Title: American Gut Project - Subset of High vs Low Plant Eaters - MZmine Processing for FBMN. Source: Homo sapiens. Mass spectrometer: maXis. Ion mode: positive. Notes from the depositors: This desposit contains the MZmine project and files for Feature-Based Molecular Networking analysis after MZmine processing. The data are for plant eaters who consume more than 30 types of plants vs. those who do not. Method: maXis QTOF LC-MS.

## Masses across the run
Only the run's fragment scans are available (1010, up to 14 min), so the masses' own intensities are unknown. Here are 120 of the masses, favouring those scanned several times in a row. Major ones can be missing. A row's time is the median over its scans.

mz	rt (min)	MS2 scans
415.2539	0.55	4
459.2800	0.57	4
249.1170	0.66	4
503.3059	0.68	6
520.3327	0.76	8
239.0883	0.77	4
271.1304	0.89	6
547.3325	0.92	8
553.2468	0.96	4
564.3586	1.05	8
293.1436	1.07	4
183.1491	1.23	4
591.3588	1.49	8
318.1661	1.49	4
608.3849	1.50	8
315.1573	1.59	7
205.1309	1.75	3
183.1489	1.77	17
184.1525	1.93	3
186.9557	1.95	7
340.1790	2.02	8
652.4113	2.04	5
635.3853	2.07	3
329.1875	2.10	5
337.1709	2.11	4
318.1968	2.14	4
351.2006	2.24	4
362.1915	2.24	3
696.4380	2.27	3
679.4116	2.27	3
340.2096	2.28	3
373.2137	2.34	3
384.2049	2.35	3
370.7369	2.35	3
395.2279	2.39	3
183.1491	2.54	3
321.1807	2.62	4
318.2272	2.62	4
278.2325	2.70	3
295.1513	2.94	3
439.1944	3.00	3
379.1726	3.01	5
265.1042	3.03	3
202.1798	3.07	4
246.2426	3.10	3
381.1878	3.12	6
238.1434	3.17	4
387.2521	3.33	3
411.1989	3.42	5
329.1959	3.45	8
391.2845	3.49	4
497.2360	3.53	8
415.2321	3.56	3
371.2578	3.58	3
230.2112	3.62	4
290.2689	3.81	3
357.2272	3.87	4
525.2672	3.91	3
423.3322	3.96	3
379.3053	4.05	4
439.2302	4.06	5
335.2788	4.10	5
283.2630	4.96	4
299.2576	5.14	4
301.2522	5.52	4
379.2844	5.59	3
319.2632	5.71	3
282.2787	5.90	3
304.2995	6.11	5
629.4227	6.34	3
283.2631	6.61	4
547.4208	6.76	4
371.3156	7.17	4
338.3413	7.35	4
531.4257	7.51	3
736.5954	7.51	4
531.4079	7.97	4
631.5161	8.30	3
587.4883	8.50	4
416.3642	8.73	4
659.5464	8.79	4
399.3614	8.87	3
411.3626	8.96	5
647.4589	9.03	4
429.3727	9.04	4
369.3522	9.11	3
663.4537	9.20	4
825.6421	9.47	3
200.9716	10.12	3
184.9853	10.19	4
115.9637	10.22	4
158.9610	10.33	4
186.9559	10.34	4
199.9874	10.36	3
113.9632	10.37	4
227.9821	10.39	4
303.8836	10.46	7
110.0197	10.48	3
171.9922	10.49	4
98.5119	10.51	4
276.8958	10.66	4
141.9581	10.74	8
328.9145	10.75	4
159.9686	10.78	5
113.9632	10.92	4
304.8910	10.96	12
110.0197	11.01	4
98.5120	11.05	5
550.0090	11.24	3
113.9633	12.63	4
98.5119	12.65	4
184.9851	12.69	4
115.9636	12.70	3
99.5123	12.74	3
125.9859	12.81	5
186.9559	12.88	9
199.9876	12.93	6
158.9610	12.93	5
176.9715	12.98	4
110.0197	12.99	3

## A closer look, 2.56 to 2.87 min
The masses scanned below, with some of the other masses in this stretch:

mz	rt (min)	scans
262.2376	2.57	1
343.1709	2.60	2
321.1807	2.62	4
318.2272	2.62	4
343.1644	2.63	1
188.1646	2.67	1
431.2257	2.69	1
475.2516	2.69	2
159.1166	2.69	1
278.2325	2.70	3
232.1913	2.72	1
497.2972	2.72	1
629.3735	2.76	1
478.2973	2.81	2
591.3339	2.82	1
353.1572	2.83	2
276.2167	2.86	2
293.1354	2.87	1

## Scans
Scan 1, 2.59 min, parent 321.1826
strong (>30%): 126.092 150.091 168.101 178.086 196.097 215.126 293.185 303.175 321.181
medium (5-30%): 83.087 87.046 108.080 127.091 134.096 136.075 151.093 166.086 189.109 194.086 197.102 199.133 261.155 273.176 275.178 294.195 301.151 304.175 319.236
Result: Ion C17H25N2O4+, likely [M+H]+ of C17H24N2O4; structure open. Estimated probability 0.72.
Peaks: 321.181 precursor | 304.175 C17H24N2O3+• | 293.185 C16H25N2O3+ (loss of CO) | 215.126 C11H19O4+ | 199.133 C11H19O3+ | 196.097 C10H14NO3+ | 178.086 C10H12NO2+ | 168.101 C9H14NO2+ | 166.086 C9H12NO2+ | 150.091 C9H12NO+ | 136.075 C8H10NO+ | 134.096 C9H12N+ | 126.092 C7H12NO+ | 108.080 C7H10N+

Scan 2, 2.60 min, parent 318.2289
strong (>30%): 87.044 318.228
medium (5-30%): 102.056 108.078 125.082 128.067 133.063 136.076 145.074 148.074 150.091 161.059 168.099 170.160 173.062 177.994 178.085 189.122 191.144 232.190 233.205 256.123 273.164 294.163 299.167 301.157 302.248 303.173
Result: Fragments with one fitting formula: 102.056 C4H8NO2+, 87.044 C4H7O2+.

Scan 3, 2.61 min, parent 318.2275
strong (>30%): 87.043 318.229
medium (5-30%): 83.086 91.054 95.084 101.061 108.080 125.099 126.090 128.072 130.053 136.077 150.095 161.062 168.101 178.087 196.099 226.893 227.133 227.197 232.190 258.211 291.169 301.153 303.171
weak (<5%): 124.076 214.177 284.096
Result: Candidate ion formulas, none certain: C16H32NO5+ 0.40. Fragments with one fitting formula: 108.080 C7H10N+, 91.054 C7H7+, 87.043 C4H7O2+, 83.086 C6H11+.

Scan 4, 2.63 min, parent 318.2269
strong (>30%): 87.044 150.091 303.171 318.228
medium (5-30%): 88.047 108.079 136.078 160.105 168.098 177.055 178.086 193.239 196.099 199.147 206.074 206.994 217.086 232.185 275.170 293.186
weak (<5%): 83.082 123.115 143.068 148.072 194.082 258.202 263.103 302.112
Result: Best ion formula, uncertain: C16H32NO5+. Estimated probability 0.57.
Peaks: 318.228 precursor | 199.147 C15H19+ | 150.091 C9H12NO+ | 87.044 C4H7O2+

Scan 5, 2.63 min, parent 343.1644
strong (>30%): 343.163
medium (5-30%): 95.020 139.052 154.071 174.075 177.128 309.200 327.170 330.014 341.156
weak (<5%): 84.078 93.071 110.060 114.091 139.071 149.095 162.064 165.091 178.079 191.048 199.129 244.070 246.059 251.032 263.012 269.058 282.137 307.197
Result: Comes out with scan 1, and together they fit one molecule, C17H24N2O4, as [M+H]+ there and [M+Na]+ here. The ion is then C17H24N2NaO4+.

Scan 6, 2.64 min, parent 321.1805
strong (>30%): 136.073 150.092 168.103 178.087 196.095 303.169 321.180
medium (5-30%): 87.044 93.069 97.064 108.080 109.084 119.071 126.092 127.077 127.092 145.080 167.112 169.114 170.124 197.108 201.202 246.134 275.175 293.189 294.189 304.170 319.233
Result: Ion C17H25N2O4+, likely [M+H]+ of C17H24N2O4; structure open. Estimated probability 0.86.
Peaks: 321.180 precursor | 303.169 C17H23N2O3+ (loss of H2O) | 275.175 C16H23N2O2+ (loss of CH2O2) | 196.095 C10H14NO3+ | 150.092 C9H12NO+ | 126.092 C7H12NO+ | 108.080 C7H10N+ | 97.064 C6H9O+ | 93.069 C7H9+ | 87.044 C4H7O2+

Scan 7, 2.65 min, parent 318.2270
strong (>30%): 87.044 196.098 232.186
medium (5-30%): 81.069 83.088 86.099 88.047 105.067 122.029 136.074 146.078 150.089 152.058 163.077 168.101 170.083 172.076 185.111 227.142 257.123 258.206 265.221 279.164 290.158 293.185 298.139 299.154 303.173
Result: Neutral losses: C2H4O2 to 258.206. Fragments with one fitting formula: 87.044 C4H7O2+, 81.069 C6H9+.

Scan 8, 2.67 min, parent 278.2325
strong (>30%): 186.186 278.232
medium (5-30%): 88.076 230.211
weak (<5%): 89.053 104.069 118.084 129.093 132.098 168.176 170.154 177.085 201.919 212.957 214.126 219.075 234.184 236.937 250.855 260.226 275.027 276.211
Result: Best ion formula, uncertain: C14H32NO4+. A better scan would help confirm this.

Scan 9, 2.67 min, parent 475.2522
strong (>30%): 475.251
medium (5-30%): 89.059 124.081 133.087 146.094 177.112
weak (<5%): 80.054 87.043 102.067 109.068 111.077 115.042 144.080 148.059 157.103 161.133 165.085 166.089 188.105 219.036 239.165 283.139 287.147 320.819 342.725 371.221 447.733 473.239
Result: Best ion formula, uncertain: C21H40NaO10+. Another ion of the same compound would help confirm this.

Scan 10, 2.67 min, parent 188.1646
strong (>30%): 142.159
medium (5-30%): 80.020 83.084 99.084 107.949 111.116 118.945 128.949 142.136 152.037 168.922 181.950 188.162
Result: Ion C10H22NO2+, likely [M+H]+ of C10H21NO2; structure open. Estimated probability 0.82.
Peaks: 188.162 precursor | 142.159 C9H20N+ (loss of CH2O2) | 111.116 C8H15+ (loss of C2H7NO2) | 83.084 C6H11+

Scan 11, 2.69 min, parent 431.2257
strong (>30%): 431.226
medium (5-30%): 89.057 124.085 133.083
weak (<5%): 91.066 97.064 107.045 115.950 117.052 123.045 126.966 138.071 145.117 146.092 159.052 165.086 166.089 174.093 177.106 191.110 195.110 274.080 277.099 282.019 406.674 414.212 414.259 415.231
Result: Best ion formula, uncertain: C19H36NaO9+. Another ion of the same compound would help confirm this.

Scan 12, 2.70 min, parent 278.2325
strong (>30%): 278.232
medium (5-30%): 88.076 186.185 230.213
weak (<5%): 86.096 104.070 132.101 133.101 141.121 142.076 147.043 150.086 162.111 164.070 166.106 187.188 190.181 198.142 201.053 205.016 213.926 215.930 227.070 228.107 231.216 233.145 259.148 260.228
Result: Best ion formula, uncertain: C14H32NO4+. A better scan would help confirm this. Estimated probability 0.77.
Peaks: 278.232 precursor | 186.185 C11H24NO+ (loss of C3H8O3) | 166.106 C6H16NO4+ | 162.111 C7H16NO3+ | 133.101 C10H13+ | 132.101 C6H14NO2+ | 104.070 C4H10NO2+ | 88.076 C4H10NO+ | 86.096 C5H12N+

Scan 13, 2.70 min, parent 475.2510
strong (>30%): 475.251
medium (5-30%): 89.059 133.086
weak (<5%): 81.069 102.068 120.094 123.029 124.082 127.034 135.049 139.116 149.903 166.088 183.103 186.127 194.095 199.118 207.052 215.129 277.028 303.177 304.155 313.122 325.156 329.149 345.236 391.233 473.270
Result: Best ion formula, uncertain: C21H40NaO10+. Another ion of the same compound would help confirm this.

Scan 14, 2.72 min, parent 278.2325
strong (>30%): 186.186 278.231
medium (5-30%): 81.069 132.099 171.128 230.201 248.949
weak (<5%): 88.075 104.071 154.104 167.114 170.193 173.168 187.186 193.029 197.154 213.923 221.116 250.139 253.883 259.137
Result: Best ion formula, uncertain: C14H32NO4+. A better scan would help confirm this.

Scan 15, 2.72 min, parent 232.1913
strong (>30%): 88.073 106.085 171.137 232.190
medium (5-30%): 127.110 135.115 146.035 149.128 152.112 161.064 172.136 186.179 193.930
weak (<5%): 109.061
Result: Best ion formula, uncertain: C12H26NO3+. The call may need more than this one scan. Estimated probability 0.62.
Ranked candidates for C12H25NO3 [M+H]+: N,N-bis(2-hydroxyethyl)octanamide, CCCCCCCC(=O)N(CCO)CCO, p=0.41 | none of these, p=0.59
Peaks: 232.190 precursor | 171.137 C10H19O2+ (loss of C2H7NO) | 106.085 C4H12NO2+

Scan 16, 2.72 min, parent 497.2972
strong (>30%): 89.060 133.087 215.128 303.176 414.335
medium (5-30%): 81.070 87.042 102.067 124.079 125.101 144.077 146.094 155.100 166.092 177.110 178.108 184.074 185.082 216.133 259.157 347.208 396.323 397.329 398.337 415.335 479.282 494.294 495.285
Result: Best ion formula, uncertain: C23H45O11+. A better scan would help confirm this. Much of the strong signal is not assigned to this ion.

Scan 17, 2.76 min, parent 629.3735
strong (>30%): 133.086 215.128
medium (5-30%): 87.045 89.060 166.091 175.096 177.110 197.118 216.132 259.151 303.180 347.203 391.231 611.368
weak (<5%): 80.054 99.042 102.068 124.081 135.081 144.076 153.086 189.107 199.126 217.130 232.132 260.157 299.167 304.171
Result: Ion C29H57O14+, likely [M+H]+ of C29H56O14; structure open. Estimated probability 0.89.
Ranked candidates for C29H56O14 [M+H]+: O=C(O)CCCCCCCC(=O)OCCOCCOCCOCCOCCOCCOCCOCCOCCOCCO (in silico), p=0.14 | O=C(CCCCCCCC(=O)OCCOCCOCCOCCOCCO)OCCOCCOCCOCCOCCO (in silico), p=0.03 | O=C(CCCCCCCC(=O)OCCOCCOCCOCCOCCOCCO)OCCOCCOCCOCCO (in silico), p=0.03 | none of these, p=0.80
Peaks: 391.231 C19H35O8+ | 347.203 C17H31O7+ | 303.180 C15H27O6+ | 215.128 C11H19O4+ | 175.096 C8H15O4+ | 133.086 C6H13O3+ | 89.060 C4H9O2+ | 87.045 C4H7O2+

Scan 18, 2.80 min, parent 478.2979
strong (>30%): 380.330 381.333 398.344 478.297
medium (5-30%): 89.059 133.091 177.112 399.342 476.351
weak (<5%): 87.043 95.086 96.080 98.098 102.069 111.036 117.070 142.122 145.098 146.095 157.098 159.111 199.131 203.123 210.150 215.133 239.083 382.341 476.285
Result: Best ion formula, uncertain: C27H44NO4S+. Estimated probability 0.61.
Peaks: 478.297 precursor | 380.330 C27H42N+ (loss of H2O4S)

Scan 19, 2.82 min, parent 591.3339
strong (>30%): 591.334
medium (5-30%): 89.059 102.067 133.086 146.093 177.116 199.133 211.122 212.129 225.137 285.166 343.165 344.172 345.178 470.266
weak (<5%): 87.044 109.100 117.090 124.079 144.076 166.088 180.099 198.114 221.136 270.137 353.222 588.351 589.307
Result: Fragments with one fitting formula: 144.076 C5H10N3O2+, 133.086 C6H13O3+, 89.059 C4H9O2+, 87.044 C4H7O2+.

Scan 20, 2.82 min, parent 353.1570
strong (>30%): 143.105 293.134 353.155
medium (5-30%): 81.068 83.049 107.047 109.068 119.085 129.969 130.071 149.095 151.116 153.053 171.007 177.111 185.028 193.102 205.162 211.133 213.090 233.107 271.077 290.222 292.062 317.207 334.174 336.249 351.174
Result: Best ion formula, uncertain: C16H26NaO7+.

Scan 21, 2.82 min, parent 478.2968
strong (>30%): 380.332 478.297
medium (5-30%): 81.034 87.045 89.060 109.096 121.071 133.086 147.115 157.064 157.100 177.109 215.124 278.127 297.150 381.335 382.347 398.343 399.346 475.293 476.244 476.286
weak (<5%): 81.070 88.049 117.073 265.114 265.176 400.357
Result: Best ion formula, uncertain: C27H44NO4S+. Estimated probability 0.57.
Peaks: 478.297 precursor | 382.347 C27H44N+ (loss of O4S) | 380.332 C27H42N+ (loss of H2O4S) | 297.150 C16H25O3S+ | 157.064 C11H9O+ | 117.073 C6H13S+ | 81.070 C6H9+

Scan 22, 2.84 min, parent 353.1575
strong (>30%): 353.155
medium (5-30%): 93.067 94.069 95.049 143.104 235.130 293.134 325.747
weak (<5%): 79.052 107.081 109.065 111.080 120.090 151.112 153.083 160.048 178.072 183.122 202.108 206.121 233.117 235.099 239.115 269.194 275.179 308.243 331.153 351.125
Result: Best ion formula, uncertain: C16H26NaO7+.

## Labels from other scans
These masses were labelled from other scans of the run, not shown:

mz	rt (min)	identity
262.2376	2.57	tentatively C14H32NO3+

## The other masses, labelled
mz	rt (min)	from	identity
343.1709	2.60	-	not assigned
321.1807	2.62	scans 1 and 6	probably C17H24N2O4 [M+H]+
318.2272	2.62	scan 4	tentatively C16H32NO5+
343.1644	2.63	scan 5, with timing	probably [M+Na]+ of the molecule that gives 321.1807 (C17H24N2O4)
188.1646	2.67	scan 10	probably C10H21NO2 [M+H]+
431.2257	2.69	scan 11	tentatively C19H36NaO9+
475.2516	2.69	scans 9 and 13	tentatively C21H40NaO10+
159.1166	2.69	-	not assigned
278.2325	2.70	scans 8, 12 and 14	tentatively C14H32NO4+
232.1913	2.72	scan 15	tentatively C12H26NO3+
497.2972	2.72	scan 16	tentatively C23H45O11+ (the spectrum may be mixed)
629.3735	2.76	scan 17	probably C29H56O14 [M+H]+
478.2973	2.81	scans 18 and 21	tentatively C27H44NO4S+
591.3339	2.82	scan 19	not assigned
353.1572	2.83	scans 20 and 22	tentatively C16H26NaO7+
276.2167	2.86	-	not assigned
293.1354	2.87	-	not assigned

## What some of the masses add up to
- At 2.62 min, 2 masses probably come from one molecule, C17H24N2O4: 321.1807 [M+H]+ and 343.1644 [M+Na]+.